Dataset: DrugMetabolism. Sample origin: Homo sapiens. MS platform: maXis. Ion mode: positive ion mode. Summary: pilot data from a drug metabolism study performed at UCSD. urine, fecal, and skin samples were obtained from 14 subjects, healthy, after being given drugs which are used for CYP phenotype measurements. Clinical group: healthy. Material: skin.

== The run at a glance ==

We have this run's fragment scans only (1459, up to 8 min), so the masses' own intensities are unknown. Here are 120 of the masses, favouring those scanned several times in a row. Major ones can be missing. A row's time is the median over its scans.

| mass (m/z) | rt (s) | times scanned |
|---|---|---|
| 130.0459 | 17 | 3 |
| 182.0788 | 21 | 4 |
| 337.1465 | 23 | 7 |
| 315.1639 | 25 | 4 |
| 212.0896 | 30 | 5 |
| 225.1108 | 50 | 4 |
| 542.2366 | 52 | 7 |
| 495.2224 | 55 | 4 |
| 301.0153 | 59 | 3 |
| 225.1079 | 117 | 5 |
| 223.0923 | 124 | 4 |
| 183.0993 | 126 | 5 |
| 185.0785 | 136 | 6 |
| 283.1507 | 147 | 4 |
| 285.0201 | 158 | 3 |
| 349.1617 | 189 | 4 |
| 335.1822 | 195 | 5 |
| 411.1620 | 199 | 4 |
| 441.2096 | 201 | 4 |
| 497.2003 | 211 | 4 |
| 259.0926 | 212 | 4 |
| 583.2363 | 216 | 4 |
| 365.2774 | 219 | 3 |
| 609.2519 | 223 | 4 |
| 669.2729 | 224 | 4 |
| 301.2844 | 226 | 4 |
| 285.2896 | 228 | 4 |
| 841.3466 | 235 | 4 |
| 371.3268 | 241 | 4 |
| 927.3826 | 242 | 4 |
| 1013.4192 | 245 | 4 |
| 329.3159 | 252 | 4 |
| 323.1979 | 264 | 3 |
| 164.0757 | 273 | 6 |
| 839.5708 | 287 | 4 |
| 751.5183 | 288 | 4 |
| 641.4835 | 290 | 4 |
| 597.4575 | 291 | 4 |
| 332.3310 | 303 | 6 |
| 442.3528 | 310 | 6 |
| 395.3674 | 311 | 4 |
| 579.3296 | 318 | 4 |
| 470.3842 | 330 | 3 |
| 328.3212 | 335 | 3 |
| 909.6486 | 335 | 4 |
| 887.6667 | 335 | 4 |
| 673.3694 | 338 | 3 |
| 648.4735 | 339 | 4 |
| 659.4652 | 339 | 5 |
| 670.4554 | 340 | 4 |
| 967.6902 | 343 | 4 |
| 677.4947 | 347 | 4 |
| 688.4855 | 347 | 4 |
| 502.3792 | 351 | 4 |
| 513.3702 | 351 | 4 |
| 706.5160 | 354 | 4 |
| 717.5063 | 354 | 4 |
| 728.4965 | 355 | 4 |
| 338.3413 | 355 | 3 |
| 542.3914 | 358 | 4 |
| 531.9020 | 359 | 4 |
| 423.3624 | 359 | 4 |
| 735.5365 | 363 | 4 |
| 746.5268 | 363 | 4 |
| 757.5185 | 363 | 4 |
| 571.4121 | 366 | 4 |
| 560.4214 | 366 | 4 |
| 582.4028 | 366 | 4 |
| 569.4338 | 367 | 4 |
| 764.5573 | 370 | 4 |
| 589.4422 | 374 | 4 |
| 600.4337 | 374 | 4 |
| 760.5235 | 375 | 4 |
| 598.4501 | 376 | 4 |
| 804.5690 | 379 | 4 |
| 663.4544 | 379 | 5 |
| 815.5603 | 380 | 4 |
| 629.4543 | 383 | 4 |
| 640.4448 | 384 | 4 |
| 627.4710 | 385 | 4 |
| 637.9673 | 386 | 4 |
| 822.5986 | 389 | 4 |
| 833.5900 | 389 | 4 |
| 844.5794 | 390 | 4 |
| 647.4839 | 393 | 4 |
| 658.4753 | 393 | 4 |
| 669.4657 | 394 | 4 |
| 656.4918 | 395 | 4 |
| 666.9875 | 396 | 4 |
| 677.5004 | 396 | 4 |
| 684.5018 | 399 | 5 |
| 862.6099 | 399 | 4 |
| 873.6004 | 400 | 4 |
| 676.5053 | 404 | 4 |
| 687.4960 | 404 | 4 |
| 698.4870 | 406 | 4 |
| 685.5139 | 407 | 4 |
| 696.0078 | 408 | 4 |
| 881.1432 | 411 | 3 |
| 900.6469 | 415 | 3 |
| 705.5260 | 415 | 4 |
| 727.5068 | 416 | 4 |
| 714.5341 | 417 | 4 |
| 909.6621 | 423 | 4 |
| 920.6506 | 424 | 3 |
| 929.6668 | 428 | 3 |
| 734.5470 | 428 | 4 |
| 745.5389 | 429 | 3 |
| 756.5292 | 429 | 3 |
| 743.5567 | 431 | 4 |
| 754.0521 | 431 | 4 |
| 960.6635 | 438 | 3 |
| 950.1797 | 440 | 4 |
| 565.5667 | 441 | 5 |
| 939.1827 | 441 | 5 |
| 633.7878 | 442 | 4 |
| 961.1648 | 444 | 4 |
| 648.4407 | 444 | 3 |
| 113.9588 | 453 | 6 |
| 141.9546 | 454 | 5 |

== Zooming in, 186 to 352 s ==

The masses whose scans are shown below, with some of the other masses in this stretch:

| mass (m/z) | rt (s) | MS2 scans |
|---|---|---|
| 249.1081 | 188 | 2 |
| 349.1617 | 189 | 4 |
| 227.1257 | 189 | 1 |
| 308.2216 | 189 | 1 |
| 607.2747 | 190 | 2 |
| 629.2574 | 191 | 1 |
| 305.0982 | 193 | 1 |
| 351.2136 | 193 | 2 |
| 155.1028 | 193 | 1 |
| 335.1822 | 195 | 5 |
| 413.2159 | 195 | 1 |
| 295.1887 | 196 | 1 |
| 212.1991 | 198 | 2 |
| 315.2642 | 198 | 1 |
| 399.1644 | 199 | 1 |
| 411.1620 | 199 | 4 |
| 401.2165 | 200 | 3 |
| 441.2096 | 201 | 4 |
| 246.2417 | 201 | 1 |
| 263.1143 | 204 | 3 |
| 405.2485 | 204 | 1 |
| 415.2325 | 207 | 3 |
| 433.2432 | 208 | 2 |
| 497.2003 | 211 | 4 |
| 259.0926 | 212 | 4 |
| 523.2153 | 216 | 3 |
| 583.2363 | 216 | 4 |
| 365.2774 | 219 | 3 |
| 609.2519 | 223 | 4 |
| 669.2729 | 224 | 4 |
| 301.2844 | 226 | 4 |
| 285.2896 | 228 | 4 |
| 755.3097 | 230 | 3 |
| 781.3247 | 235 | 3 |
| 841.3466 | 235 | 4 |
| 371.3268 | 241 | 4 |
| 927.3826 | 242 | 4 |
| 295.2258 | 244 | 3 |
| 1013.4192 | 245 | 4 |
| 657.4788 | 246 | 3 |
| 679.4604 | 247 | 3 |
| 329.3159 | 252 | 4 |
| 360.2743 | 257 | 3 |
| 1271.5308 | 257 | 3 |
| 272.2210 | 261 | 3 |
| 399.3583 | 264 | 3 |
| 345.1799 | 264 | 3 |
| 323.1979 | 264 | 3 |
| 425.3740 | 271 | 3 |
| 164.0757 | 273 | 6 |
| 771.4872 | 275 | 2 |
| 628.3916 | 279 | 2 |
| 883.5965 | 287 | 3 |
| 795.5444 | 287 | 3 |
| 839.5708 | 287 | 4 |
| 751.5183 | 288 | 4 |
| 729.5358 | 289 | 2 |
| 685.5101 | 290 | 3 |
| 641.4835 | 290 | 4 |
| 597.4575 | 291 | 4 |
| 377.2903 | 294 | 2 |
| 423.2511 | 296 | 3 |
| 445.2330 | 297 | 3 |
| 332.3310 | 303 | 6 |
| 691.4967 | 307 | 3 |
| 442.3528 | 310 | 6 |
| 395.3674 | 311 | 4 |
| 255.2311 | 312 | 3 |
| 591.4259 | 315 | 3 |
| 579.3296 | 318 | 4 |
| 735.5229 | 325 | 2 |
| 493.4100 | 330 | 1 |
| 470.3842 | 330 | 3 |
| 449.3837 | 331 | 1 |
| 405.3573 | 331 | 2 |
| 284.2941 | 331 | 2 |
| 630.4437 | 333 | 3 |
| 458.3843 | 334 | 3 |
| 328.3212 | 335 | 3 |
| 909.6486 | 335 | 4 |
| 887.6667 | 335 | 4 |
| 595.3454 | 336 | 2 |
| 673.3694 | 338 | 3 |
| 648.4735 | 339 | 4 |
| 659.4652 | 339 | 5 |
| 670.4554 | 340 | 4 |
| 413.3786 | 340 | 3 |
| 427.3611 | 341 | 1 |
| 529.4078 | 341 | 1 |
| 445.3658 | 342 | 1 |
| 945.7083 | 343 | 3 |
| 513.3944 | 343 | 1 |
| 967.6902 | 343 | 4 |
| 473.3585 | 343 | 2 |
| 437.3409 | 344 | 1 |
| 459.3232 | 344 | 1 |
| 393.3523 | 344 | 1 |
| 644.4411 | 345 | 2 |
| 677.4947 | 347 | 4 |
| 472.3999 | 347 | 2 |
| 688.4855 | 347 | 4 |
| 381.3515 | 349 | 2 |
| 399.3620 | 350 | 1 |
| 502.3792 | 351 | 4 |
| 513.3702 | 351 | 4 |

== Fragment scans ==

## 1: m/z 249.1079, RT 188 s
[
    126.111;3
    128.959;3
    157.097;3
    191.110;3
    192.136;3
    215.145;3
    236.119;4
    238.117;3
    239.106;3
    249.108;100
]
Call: Ion formula C12H18NaO4+; adduct and structure open. Another ion of the same compound would help confirm this.

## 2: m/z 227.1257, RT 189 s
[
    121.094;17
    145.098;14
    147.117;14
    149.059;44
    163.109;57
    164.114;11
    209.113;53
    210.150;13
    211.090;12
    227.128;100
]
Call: Ion formula C12H19O4+; adduct and structure open. A better scan would help confirm this.

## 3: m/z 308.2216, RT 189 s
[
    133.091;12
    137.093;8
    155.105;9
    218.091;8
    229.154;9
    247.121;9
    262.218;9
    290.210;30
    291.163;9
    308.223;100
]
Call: Ion formula probably C18H30NO3+.

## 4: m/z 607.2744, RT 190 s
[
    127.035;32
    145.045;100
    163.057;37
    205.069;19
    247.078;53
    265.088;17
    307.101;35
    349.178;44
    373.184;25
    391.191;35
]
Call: C31H43O12+; most likely C31H42O12 as [M+H]+. No structure assigned.

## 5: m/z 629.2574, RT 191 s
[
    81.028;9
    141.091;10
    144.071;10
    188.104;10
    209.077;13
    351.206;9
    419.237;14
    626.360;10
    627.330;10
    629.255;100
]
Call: Elutes with scan 4, and the two masses fit one molecule, C31H42O12, as [M+H]+ there and [M+Na]+ here. From this scan alone: Ion formula probably C33H41O12+. A better scan would help confirm this.

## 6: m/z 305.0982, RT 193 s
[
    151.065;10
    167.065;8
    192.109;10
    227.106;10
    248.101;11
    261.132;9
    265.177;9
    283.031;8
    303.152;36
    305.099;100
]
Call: No formula scored well. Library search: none.

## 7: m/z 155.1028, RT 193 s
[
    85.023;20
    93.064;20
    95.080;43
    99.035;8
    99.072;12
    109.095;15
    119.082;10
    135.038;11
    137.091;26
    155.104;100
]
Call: Ion formula probably C7H16NaO2+. A better scan would help confirm this.

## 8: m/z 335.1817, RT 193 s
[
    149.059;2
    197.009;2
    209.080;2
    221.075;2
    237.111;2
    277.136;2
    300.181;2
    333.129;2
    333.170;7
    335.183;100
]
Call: Ion formula probably C17H28NaO5+. Another ion of the same compound would help confirm this.

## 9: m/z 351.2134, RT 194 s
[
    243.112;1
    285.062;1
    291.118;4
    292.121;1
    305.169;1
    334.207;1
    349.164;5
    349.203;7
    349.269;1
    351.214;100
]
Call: Ion formula probably C18H32NaO5+. A better scan would help confirm this.

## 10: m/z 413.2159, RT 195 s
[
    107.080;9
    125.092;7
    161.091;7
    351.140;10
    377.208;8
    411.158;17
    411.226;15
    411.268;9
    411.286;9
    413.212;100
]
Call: Ion formula C19H34NaO8+; adduct and structure open. Another ion of the same compound would help confirm this.

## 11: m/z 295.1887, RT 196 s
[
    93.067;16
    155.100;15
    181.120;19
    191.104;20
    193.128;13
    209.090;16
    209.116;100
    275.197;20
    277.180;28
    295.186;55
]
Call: Ion formula probably C17H27O4+. A better scan would help confirm this.
Fragment ions:
295.186 = C17H27O4+ (precursor)
277.180 = C17H25O3+ (H2O lost)
209.116 = C12H17O3+ (C5H10O lost)
191.104 = C12H15O2+
181.120 = C11H17O2+

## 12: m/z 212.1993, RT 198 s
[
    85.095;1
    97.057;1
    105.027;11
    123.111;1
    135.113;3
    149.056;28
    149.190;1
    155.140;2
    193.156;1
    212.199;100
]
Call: Ion formula probably C13H26NO+. May be an in-source fragment.

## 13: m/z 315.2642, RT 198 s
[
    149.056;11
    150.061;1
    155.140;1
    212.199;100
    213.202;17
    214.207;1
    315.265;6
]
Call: [M+H]+ of C17H34N2O3; best candidate, uncertain: carboxymethyl-[3-(decanoylamino)propyl]-dimethylazanium, CCCCCCCCCC(=O)NCCC[N+](C)(C)CC(=O)O. A better scan would help confirm this.
Chance of each structure for C17H35N2O3 [M+H]+:
carboxymethyl-[3-(decanoylamino)propyl]-dimethylazanium, CCCCCCCCCC(=O)NCCC[N+](C)(C)CC(=O)O (68%)
not listed (32%)
Fragment ions:
315.265 = C17H35N2O3+ (precursor)
212.199 = C13H26NO+

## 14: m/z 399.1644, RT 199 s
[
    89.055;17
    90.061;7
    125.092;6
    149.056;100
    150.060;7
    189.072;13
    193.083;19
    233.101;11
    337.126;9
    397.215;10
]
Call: Ion formula C19H27O9+; adduct and structure open. A better scan would help confirm this. Much of the strong signal is not assigned to this ion.

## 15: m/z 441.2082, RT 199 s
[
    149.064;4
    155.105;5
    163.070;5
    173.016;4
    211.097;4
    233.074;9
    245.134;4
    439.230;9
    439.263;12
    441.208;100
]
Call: Ion formula C20H34NaO9+; adduct and structure open. A better scan would help confirm this.

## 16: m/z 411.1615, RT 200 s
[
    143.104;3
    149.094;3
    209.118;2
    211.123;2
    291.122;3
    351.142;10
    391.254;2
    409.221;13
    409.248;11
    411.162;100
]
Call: Ion formula probably C18H28NaO9+.

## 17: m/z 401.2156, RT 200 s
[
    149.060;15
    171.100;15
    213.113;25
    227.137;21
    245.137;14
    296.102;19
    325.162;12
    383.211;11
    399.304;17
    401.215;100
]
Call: Ion formula probably C20H33O8+. Another ion of the same compound would help confirm this.

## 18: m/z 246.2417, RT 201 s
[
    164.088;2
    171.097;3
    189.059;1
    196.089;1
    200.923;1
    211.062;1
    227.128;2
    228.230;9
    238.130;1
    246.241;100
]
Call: Ion formula probably C14H32NO2+.

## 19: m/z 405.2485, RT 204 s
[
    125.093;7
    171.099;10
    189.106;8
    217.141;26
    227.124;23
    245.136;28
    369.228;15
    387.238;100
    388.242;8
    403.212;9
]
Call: Ion formula probably C20H37O8+.
Fragment ions:
387.238 = C20H35O7+ (H2O lost)
369.228 = C20H33O6+ (2 H2O lost)
245.136 = C12H21O5+
217.141 = C11H21O4+
171.099 = C9H15O3+

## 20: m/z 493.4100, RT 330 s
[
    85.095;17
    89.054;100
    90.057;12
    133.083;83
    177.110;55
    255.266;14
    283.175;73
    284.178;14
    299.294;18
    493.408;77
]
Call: Ion formula probably C27H57O7+.

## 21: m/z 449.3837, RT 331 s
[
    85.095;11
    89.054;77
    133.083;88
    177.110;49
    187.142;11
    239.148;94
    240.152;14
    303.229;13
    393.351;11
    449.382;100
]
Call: Ion formula probably C25H53O6+. A better scan would help confirm this.

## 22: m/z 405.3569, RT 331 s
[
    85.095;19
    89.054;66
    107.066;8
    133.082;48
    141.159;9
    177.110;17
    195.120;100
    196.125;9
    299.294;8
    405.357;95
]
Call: C23H49O5+; most likely C23H48O5 as [M+H]+. No structure assigned.

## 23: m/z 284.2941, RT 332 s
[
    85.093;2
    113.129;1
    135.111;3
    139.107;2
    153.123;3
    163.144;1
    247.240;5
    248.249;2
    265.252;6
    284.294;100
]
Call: Ion formula probably C18H38NO+.

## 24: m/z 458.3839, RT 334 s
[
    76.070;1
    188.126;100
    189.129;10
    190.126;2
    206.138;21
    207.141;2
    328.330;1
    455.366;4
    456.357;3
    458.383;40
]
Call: Ion formula probably C26H52NO5+. A better scan would help confirm this.
Fragment ions:
458.383 = C26H52NO5+ (precursor)
206.138 = C9H20NO4+
188.126 = C9H18NO3+

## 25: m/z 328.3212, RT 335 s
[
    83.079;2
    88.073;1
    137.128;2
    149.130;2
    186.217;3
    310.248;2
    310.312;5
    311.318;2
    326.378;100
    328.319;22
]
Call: Ion formula probably C20H42NO2+. Much of the strong signal is not assigned to this ion.

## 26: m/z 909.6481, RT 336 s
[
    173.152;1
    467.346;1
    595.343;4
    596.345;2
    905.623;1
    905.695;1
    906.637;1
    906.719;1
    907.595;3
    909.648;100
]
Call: Ion formula probably C46H94NaO15+. Another ion of the same compound would help confirm this.

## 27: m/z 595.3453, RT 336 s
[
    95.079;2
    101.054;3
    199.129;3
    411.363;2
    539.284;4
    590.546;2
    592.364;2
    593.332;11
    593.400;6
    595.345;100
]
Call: Ion formula probably C30H52NaO10+. Another ion of the same compound would help confirm this.

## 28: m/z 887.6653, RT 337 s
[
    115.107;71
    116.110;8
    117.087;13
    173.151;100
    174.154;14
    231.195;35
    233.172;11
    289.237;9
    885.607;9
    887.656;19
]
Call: Ion formula probably C46H95O15+. A better scan would help confirm this. Much of the strong signal is not assigned to this ion.

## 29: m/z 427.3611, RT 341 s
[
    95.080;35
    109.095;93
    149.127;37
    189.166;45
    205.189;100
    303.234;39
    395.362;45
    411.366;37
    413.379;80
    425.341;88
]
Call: Ion formula probably C29H47O2+. A better scan would help confirm this.

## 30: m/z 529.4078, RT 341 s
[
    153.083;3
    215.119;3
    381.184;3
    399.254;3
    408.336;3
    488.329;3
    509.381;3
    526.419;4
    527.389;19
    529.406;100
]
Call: Ion formula C28H58NaO7+; adduct and structure open. Another ion of the same compound would help confirm this.

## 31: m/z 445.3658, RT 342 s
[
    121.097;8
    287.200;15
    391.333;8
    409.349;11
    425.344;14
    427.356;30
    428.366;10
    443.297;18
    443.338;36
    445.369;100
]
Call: Ion formula probably C29H49O3+.

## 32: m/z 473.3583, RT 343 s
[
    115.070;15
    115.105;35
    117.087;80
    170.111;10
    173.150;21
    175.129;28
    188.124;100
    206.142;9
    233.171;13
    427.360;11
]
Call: Ion formula C30H49O4+; adduct and structure open. A better scan would help confirm this. Much of the strong signal is not assigned to this ion.

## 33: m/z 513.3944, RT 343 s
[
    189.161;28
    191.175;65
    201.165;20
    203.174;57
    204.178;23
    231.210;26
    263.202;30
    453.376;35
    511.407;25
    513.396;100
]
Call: Ion formula C33H53O4+; adduct and structure open.

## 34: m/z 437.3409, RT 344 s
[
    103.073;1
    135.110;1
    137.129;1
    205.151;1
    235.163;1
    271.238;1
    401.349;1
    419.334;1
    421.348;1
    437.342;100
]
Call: Ion formula probably C30H45O2+. A better scan would help confirm this.

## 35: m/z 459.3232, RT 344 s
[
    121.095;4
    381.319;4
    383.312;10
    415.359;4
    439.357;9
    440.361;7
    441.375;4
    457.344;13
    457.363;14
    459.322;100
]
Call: Ion formula probably C30H44NaO2+. Another ion of the same compound would help confirm this.

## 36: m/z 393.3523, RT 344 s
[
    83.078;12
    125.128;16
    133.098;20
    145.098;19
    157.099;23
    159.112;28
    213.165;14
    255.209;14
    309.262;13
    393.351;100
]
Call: Ion formula C29H45+; adduct and structure open. A better scan would help confirm this. Much of the strong signal is not assigned to this ion.

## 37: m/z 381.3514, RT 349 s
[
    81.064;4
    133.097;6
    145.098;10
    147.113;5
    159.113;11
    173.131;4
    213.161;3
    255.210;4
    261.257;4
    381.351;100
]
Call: Ion formula C28H45+; adduct and structure open.

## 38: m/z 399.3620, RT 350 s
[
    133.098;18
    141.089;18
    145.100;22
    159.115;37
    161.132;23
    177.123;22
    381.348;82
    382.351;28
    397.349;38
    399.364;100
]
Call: Ion formula probably C28H47O+.

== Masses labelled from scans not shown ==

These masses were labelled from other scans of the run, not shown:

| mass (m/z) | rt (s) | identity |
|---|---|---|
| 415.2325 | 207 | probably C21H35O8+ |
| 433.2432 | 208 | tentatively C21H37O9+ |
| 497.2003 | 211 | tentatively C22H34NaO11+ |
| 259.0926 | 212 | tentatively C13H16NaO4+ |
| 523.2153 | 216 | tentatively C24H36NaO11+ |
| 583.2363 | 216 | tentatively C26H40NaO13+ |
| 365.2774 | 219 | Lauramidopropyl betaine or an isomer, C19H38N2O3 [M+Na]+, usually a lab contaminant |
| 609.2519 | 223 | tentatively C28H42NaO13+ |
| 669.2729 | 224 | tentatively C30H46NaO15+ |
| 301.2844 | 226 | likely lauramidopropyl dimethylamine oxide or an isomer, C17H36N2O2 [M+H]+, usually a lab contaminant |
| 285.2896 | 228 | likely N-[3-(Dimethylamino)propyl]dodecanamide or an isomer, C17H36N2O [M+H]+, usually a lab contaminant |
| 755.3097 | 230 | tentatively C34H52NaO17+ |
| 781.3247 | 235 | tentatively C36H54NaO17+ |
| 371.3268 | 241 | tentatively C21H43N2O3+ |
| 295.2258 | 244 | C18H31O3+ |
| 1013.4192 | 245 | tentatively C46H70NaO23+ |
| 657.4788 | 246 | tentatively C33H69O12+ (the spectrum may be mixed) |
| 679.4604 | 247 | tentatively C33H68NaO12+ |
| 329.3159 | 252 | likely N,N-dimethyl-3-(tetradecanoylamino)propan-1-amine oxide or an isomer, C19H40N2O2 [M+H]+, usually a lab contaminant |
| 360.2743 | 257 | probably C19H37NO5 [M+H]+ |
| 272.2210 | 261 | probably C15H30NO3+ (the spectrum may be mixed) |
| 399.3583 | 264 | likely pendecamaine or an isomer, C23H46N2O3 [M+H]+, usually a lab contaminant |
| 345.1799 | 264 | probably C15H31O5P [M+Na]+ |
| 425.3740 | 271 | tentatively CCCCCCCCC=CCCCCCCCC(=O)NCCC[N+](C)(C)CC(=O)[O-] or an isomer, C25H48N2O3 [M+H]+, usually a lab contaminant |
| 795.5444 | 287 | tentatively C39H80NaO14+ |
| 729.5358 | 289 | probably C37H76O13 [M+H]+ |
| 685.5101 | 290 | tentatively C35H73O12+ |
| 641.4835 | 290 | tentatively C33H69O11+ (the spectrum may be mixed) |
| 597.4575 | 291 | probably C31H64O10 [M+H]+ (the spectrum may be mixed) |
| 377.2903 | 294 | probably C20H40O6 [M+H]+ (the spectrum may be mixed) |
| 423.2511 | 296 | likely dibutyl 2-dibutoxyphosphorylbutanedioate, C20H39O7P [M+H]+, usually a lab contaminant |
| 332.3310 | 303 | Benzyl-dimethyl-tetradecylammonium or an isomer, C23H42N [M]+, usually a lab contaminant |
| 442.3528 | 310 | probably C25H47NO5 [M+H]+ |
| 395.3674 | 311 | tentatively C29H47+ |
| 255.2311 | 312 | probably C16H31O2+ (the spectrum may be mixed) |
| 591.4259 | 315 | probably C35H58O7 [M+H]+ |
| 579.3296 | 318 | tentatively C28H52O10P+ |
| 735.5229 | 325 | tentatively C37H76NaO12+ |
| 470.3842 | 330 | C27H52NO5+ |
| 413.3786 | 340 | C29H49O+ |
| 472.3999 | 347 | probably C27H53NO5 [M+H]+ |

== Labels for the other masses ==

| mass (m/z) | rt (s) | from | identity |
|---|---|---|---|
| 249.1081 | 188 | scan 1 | probably C12H18NaO4+ |
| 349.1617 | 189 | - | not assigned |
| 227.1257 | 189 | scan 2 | probably C12H19O4+ |
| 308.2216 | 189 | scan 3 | tentatively C18H30NO3+ |
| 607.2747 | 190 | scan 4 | probably C31H42O12 [M+H]+ |
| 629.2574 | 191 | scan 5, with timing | tentatively C33H41O12+, though it may just be [M+Na]+ of the molecule that gives 607.2747 (C31H42O12) |
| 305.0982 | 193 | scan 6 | not assigned |
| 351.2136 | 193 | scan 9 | tentatively C18H32NaO5+ |
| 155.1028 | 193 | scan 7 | tentatively C7H16NaO2+ |
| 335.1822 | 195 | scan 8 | tentatively C17H28NaO5+ |
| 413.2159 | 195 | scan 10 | probably C19H34NaO8+ |
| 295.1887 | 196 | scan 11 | tentatively C17H27O4+ |
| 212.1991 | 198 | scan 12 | tentatively C13H26NO+ |
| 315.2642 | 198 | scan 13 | tentatively carboxymethyl-[3-(decanoylamino)propyl]-dimethylazanium, C17H34N2O3 [M+H]+, usually a lab contaminant |
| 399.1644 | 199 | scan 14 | probably C19H27O9+ (the spectrum may be mixed) |
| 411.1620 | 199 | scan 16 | tentatively C18H28NaO9+ |
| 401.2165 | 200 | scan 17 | tentatively C20H33O8+ |
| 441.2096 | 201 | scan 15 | probably C20H34NaO9+ |
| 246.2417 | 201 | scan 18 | tentatively C14H32NO2+ |
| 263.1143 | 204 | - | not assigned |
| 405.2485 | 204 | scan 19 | tentatively C20H37O8+ |
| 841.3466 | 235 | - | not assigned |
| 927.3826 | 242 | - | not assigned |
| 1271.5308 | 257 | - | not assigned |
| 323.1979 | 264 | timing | probably [M+H]+ of the molecule that gives 345.1799 (C15H31O5P) |
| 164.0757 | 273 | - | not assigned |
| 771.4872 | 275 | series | likely an ethoxylated polymer, in a series with steps of C2H4O |
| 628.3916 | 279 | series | likely an ethoxylated polymer, in a series with steps of C2H4O |
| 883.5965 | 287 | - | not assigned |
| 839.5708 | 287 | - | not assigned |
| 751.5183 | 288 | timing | probably [M+Na]+ of the molecule that gives 729.5358 (C37H76O13) |
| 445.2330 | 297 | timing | probably [M+Na]+ of the molecule that gives 423.2511 (likely dibutyl 2-dibutoxyphosphorylbutanedioate), usually a lab contaminant |
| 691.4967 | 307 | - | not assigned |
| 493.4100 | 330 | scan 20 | tentatively C27H57O7+, in a PEG-type series, so probably a contaminant |
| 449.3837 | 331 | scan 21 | tentatively C25H53O6+, in a PEG-type series, so probably a contaminant |
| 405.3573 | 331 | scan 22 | probably C23H48O5 [M+H]+, in a PEG-type series, so probably a contaminant |
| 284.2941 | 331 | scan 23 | tentatively C18H38NO+ |
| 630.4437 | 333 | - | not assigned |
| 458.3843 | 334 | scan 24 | tentatively C26H52NO5+ |
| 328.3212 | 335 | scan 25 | tentatively C20H42NO2+ (the spectrum may be mixed) |
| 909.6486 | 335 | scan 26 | tentatively C46H94NaO15+ |
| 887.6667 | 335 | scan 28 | tentatively C46H95O15+ (the spectrum may be mixed) |
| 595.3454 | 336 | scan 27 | tentatively C30H52NaO10+ |
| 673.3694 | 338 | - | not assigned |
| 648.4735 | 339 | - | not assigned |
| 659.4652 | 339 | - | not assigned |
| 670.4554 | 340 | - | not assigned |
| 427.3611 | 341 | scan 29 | tentatively C29H47O2+ |
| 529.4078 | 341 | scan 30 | probably C28H58NaO7+ |
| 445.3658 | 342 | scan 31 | tentatively C29H49O3+ |
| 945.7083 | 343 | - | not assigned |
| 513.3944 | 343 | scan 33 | probably C33H53O4+ |
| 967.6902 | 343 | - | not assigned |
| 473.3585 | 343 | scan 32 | probably C30H49O4+ (the spectrum may be mixed) |
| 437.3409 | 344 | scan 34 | tentatively C30H45O2+ |
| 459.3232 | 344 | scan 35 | tentatively C30H44NaO2+ |
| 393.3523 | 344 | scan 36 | probably C29H45+ (the spectrum may be mixed) |
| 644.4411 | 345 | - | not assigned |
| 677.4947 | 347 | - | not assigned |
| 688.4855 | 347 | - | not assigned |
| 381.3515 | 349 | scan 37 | probably C28H45+ |
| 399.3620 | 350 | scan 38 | tentatively C28H47O+ |
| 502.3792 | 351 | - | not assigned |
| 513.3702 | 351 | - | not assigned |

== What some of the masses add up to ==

- At 264 s, 2 masses probably come from one molecule, C15H31O5P: 345.1799 [M+Na]+ and 323.1979 [M+H]+.
- At 289 s, 2 masses probably come from one molecule, C37H76O13: 729.5358 [M+H]+ and 751.5183 [M+Na]+.
- At 296 s, 2 masses probably come from one molecule, likely dibutyl 2-dibutoxyphosphorylbutanedioate (C20H39O7P), usually a lab contaminant: 423.2511 [M+H]+ and 445.2330 [M+Na]+.